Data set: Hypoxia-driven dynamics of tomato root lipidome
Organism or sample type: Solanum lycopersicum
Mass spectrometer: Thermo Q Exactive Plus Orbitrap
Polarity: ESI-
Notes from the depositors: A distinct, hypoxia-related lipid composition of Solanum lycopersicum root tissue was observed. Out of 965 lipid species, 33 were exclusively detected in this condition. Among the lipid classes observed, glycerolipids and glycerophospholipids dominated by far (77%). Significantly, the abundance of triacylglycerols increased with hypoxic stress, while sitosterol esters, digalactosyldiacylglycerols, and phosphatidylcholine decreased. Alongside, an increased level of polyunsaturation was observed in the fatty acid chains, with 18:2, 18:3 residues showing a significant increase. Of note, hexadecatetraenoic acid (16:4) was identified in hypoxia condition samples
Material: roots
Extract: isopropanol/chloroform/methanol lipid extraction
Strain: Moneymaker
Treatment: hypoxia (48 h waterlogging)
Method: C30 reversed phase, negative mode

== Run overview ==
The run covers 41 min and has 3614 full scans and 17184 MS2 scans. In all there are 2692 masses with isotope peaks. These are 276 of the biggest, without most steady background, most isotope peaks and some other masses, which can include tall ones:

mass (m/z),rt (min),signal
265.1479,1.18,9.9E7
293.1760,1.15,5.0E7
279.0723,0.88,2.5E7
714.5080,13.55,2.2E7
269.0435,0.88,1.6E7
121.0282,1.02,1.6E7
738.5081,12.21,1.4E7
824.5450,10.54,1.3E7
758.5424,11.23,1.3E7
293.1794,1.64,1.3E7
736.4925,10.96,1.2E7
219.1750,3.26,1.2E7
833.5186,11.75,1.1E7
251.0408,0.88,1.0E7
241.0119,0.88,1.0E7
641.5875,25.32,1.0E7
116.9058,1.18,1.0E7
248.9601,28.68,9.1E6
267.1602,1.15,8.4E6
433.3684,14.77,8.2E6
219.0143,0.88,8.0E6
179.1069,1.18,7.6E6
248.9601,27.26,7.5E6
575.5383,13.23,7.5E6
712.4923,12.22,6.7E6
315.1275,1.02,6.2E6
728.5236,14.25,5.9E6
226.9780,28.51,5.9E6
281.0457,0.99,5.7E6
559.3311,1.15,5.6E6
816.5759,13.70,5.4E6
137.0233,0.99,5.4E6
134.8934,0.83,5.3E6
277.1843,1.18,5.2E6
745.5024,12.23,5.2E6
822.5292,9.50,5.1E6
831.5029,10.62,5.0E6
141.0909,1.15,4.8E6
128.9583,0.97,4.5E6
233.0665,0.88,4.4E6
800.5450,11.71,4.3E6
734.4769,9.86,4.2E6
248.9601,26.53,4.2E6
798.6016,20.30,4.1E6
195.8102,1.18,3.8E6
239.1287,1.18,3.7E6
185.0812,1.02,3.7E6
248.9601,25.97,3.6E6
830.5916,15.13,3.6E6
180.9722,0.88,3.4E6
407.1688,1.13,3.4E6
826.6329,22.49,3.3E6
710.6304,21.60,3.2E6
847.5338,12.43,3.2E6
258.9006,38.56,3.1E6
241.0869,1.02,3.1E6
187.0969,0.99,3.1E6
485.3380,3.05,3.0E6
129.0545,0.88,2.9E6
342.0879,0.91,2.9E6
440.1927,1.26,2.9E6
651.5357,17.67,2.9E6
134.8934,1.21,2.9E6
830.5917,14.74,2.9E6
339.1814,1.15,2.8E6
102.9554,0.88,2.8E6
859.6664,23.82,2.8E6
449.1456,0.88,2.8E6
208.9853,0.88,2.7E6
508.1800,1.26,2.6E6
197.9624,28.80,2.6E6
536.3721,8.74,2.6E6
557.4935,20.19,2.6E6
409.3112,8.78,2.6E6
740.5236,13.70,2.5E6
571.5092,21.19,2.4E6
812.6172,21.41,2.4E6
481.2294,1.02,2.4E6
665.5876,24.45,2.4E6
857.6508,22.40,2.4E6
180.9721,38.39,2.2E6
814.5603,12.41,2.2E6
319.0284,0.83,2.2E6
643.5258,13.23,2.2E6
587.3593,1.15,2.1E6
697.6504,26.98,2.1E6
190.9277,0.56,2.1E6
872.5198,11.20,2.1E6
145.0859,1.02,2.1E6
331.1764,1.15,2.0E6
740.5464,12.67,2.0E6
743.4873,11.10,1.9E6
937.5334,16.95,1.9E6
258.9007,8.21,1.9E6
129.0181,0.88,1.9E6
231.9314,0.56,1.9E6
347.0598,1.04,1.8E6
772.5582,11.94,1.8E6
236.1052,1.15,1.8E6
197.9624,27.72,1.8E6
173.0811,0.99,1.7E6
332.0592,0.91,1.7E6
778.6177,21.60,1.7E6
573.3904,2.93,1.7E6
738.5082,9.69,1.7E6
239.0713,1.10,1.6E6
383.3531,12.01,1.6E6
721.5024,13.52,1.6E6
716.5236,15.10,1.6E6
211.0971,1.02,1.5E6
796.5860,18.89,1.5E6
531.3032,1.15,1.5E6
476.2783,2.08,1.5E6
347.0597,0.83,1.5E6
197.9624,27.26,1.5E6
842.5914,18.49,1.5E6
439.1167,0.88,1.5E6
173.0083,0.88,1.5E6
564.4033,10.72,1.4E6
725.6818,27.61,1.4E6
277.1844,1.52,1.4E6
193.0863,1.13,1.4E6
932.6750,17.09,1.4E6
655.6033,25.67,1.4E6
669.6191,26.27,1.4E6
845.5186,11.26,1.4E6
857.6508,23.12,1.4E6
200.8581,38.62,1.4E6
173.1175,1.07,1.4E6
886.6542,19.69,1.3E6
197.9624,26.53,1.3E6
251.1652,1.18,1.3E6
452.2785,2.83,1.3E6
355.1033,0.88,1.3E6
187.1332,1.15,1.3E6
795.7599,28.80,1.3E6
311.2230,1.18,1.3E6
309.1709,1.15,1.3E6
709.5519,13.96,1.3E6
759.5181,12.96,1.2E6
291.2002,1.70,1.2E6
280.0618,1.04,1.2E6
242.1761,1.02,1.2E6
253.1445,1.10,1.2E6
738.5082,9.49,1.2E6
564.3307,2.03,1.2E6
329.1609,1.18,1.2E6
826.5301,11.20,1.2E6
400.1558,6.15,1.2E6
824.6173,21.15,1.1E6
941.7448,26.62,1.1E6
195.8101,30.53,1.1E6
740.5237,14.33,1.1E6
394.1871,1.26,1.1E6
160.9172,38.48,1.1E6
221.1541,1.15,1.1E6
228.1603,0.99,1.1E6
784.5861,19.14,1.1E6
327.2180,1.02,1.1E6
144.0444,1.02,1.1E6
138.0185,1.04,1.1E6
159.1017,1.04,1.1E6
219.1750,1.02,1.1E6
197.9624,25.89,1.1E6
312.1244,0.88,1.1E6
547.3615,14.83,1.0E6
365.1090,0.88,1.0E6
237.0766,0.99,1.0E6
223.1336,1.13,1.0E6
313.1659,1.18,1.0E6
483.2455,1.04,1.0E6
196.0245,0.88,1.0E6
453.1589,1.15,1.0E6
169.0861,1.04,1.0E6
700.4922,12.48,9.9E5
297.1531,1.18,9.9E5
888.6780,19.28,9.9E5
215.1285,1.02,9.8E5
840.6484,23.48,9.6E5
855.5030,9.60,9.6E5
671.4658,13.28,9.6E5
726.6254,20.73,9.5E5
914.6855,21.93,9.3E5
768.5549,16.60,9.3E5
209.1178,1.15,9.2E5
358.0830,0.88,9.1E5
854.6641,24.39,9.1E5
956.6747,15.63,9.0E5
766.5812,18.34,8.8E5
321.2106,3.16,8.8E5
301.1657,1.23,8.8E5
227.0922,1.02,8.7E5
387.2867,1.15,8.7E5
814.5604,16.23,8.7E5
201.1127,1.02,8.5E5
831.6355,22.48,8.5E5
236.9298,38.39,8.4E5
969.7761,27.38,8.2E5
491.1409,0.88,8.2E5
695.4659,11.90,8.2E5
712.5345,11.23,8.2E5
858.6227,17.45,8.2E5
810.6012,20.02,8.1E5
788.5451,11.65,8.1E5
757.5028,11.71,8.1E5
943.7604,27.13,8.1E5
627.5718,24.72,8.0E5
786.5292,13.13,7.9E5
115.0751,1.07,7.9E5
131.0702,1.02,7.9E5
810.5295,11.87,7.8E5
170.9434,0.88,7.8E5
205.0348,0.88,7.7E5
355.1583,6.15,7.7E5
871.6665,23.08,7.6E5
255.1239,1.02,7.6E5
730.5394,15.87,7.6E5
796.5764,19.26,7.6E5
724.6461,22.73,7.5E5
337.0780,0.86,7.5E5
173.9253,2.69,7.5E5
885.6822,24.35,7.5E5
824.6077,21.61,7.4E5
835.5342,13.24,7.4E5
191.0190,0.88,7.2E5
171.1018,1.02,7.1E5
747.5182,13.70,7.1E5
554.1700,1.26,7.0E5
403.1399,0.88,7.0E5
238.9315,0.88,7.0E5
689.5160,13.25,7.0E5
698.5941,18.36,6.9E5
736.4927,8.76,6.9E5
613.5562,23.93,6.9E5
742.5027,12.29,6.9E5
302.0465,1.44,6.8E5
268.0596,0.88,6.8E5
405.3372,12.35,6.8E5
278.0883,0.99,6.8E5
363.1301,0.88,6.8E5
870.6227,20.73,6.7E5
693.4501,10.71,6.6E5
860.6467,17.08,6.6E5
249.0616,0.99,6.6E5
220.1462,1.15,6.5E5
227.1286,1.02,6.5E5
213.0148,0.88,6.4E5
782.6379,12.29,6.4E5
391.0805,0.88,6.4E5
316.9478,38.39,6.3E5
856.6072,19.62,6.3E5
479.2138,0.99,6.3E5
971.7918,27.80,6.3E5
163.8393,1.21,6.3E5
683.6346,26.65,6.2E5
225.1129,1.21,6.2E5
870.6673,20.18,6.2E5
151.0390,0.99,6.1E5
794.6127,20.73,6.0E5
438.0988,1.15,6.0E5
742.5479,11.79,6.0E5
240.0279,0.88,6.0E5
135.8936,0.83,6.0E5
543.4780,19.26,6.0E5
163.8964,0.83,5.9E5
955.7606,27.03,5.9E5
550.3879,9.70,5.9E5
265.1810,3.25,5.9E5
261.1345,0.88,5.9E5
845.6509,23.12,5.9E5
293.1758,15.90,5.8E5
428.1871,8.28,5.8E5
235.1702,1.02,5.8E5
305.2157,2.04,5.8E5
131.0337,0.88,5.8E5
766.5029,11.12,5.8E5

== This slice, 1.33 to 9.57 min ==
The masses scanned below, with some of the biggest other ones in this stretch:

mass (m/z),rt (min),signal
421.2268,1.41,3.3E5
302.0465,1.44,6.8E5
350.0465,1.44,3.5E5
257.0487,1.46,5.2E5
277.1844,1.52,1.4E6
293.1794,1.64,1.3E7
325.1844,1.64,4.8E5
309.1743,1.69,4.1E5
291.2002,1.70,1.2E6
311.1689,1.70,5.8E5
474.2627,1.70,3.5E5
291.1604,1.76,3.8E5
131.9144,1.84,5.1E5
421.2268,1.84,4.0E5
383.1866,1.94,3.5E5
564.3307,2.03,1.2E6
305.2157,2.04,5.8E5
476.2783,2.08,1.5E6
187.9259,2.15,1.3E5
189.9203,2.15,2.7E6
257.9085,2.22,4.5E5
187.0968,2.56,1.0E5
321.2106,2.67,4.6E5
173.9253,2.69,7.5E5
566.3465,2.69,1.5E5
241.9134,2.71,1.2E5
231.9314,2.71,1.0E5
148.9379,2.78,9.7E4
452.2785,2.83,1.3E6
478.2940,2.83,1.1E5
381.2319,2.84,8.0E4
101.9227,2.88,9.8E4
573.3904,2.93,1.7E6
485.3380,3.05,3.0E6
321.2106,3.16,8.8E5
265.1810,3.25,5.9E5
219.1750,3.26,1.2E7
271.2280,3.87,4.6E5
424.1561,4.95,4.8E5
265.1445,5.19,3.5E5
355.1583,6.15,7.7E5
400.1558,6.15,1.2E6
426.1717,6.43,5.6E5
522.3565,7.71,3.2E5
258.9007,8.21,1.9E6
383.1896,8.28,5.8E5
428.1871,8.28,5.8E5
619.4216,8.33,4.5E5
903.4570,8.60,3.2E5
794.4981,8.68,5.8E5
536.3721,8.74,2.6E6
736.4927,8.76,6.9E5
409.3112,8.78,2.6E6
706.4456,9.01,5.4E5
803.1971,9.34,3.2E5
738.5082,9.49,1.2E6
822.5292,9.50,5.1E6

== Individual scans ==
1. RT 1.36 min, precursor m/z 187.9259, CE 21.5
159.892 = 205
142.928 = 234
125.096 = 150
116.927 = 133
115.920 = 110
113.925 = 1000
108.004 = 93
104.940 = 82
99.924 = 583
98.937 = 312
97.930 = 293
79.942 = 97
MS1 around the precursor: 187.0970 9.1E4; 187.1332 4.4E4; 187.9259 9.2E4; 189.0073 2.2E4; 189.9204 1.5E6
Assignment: Likely inorganic or metal-containing ion.

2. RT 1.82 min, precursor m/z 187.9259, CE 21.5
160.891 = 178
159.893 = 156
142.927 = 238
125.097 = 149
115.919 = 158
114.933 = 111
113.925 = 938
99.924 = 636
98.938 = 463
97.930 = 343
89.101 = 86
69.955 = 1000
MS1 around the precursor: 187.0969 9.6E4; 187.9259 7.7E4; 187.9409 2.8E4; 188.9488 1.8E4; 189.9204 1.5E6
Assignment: Likely inorganic or metal-containing ion.

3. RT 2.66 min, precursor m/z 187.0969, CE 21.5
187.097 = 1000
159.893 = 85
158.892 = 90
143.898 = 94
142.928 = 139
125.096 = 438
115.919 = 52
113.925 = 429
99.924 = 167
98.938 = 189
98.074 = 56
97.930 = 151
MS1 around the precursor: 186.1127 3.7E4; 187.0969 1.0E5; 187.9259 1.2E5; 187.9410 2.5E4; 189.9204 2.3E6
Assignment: Tentative composition C9H15O4-. A better scan would help confirm this.

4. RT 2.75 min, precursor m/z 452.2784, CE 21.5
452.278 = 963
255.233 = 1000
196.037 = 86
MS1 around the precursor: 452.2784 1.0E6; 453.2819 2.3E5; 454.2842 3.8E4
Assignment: Probably LPE 16:0, C21H44NO7P, as [M-H]-.
Peak assignments:
- 452.278 C21H43NO7P- precursor
- 255.233 C16H31O2- loss of C5H12NO5P
- 196.037 C5H11NO5P-

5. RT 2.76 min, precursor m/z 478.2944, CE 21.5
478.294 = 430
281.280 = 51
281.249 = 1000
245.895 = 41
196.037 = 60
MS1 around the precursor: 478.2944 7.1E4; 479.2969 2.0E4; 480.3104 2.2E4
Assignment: Level 3: LPE 18:1 | C23H46NO7P | [M-H]-. The chain is known only by its carbons and double bonds.
Peak assignments:
- 478.294 C23H45NO7P- precursor
- 281.249 C18H33O2- loss of C5H12NO5P
- 196.037 C5H11NO5P-

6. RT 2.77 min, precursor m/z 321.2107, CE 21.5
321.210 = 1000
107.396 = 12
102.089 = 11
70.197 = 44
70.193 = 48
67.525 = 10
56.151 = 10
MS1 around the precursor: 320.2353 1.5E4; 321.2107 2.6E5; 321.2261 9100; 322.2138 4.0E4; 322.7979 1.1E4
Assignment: Tentative composition C16H33O4S-. A better scan would help confirm this.

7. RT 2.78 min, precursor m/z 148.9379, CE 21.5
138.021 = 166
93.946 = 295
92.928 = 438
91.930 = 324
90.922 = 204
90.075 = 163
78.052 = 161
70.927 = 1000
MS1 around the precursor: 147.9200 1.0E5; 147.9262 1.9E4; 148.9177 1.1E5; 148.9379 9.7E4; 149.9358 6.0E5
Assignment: Likely inorganic or metal-containing ion. A better scan would help confirm this. The spectrum may be mixed.

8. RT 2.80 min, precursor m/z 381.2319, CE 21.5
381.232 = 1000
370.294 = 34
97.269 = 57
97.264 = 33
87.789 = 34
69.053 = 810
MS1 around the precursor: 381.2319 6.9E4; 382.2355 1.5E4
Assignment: Tentative composition C18H37O6S-. Another ion of the same compound would help confirm this.

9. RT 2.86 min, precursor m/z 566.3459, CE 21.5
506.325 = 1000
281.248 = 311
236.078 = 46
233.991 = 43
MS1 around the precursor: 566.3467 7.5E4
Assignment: Probably LPC 18:1, C26H52NO7P, as [M+HCOO]-.
Peak assignments:
- 506.325 C25H49NO7P- loss of C2H4O2
- 281.248 C18H33O2-

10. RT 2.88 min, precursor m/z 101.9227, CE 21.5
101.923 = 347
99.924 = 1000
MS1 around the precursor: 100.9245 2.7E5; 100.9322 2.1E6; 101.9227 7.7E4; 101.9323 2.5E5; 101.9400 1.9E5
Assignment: Likely inorganic or metal-containing ion. A better scan would help confirm this. The spectrum may be mixed.

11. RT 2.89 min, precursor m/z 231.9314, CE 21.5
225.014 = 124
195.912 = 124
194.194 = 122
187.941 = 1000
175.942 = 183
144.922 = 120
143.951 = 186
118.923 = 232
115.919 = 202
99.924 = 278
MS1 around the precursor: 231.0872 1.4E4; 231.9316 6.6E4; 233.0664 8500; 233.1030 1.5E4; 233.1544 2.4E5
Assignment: Likely inorganic or metal-containing ion.

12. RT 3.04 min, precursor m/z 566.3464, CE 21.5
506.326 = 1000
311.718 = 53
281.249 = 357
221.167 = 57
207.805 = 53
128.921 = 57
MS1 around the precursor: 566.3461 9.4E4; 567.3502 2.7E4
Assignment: Lipid: LPC 18:1 (C26H52NO7P, [M+HCOO]-).
Peak assignments:
- 506.326 C25H49NO7P- loss of C2H4O2
- 281.249 C18H33O2-

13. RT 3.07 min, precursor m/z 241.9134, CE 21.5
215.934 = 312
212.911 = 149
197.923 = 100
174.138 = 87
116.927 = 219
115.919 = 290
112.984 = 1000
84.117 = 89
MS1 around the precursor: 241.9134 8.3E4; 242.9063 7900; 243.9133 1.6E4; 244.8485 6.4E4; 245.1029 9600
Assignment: Likely inorganic or metal-containing ion.

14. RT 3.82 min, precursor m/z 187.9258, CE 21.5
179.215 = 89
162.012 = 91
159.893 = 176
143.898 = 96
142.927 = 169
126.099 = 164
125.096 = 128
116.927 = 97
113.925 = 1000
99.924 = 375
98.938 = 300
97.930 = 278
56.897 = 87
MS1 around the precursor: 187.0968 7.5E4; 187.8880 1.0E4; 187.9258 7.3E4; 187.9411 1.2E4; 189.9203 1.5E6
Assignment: Likely inorganic or metal-containing ion.

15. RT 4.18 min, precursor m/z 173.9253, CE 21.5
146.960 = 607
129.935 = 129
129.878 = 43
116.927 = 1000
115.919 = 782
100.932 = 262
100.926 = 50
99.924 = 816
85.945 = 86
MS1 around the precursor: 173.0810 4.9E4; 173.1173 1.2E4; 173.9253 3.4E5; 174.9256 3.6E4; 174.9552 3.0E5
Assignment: Likely inorganic or metal-containing ion.

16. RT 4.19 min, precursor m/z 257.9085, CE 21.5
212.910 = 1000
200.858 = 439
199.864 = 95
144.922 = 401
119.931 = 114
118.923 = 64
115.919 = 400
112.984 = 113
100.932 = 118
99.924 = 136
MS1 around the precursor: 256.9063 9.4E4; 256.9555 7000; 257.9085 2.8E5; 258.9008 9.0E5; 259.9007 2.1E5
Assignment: Likely inorganic or metal-containing ion.

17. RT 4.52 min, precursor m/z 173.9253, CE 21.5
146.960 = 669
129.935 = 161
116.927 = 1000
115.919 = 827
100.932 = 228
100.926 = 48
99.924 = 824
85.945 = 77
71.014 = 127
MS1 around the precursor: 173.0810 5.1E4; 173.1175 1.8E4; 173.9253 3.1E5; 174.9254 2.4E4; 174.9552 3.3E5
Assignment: Likely inorganic or metal-containing ion.

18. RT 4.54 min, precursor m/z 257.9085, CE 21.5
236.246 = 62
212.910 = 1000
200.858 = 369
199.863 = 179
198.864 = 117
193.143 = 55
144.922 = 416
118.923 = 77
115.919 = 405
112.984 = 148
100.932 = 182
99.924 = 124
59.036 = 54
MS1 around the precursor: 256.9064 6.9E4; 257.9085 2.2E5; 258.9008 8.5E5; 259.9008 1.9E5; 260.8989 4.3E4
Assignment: Likely inorganic or metal-containing ion.

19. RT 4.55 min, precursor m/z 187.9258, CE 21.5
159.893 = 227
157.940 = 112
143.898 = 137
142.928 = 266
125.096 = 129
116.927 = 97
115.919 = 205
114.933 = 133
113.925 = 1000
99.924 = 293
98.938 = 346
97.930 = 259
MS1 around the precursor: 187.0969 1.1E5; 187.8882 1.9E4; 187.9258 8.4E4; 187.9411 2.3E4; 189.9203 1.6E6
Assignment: Likely inorganic or metal-containing ion.

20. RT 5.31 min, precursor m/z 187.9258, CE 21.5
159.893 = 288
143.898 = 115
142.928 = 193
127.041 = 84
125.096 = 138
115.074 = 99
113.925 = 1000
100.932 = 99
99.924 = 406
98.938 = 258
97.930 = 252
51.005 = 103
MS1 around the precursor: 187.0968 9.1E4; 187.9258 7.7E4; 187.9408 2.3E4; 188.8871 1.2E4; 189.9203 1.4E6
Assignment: Likely inorganic or metal-containing ion.

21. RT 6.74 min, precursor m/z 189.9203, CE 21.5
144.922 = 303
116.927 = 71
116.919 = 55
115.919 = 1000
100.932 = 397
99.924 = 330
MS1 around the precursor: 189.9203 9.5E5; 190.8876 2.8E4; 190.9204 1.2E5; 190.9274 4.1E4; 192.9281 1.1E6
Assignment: Likely inorganic or metal-containing ion.

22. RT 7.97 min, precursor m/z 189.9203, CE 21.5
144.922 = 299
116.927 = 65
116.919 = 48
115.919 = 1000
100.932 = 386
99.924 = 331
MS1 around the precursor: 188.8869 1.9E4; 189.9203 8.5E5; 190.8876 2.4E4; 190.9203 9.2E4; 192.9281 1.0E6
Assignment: Likely inorganic or metal-containing ion.

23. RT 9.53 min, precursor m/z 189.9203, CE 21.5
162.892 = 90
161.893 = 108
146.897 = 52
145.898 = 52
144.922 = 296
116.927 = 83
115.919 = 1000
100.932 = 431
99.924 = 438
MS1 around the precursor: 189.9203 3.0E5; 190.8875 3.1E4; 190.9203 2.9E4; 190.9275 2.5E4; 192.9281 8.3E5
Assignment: Likely inorganic or metal-containing ion.

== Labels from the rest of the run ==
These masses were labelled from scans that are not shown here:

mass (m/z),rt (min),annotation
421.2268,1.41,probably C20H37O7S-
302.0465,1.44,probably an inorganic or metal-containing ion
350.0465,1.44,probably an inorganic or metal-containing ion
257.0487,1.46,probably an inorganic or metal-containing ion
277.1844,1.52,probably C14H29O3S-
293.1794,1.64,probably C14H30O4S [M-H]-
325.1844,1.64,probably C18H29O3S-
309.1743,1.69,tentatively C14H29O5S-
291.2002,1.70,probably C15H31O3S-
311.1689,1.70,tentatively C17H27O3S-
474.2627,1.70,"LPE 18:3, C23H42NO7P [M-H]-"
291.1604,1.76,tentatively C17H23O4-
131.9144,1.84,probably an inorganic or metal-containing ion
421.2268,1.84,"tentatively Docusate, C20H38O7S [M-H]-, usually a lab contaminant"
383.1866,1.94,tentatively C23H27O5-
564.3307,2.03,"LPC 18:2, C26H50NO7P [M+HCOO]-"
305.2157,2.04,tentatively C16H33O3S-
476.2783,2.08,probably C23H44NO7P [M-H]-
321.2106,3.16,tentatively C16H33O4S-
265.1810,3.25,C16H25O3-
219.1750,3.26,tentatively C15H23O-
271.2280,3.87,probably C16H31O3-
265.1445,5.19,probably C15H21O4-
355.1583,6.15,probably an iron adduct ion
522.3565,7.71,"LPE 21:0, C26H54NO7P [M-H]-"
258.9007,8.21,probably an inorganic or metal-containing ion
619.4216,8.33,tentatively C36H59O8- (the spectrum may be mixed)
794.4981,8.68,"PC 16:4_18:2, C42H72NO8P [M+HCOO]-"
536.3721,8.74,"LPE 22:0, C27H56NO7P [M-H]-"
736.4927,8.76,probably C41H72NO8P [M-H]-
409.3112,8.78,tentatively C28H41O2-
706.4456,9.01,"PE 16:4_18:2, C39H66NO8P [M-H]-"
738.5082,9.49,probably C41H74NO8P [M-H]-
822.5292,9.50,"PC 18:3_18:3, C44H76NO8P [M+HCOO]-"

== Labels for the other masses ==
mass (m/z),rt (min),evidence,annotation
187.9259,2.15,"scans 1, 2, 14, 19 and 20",probably an inorganic or metal-containing ion
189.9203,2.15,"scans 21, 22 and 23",probably an inorganic or metal-containing ion
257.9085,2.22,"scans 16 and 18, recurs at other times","probably an inorganic or metal-containing ion (perhaps background, or a peak's tail)"
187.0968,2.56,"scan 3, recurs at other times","tentatively C9H15O4- (perhaps background, or a peak's tail)"
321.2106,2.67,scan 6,tentatively C16H33O4S-
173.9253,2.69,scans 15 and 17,probably an inorganic or metal-containing ion
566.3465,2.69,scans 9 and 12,"likely LPC 18:1, C26H52NO7P [M+HCOO]-"
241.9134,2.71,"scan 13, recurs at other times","probably an inorganic or metal-containing ion (perhaps background, or a peak's tail)"
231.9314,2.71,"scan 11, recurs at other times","probably an inorganic or metal-containing ion (perhaps background, or a peak's tail)"
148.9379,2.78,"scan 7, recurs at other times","probably an inorganic or metal-containing ion (perhaps background, or a peak's tail)"
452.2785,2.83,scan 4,"likely LPE 16:0, C21H44NO7P [M-H]-"
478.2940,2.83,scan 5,"LPE 18:1, C23H46NO7P [M-H]-"
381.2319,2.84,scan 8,tentatively C18H37O6S-
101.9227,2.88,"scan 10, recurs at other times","probably an inorganic or metal-containing ion (perhaps background, or a peak's tail)"
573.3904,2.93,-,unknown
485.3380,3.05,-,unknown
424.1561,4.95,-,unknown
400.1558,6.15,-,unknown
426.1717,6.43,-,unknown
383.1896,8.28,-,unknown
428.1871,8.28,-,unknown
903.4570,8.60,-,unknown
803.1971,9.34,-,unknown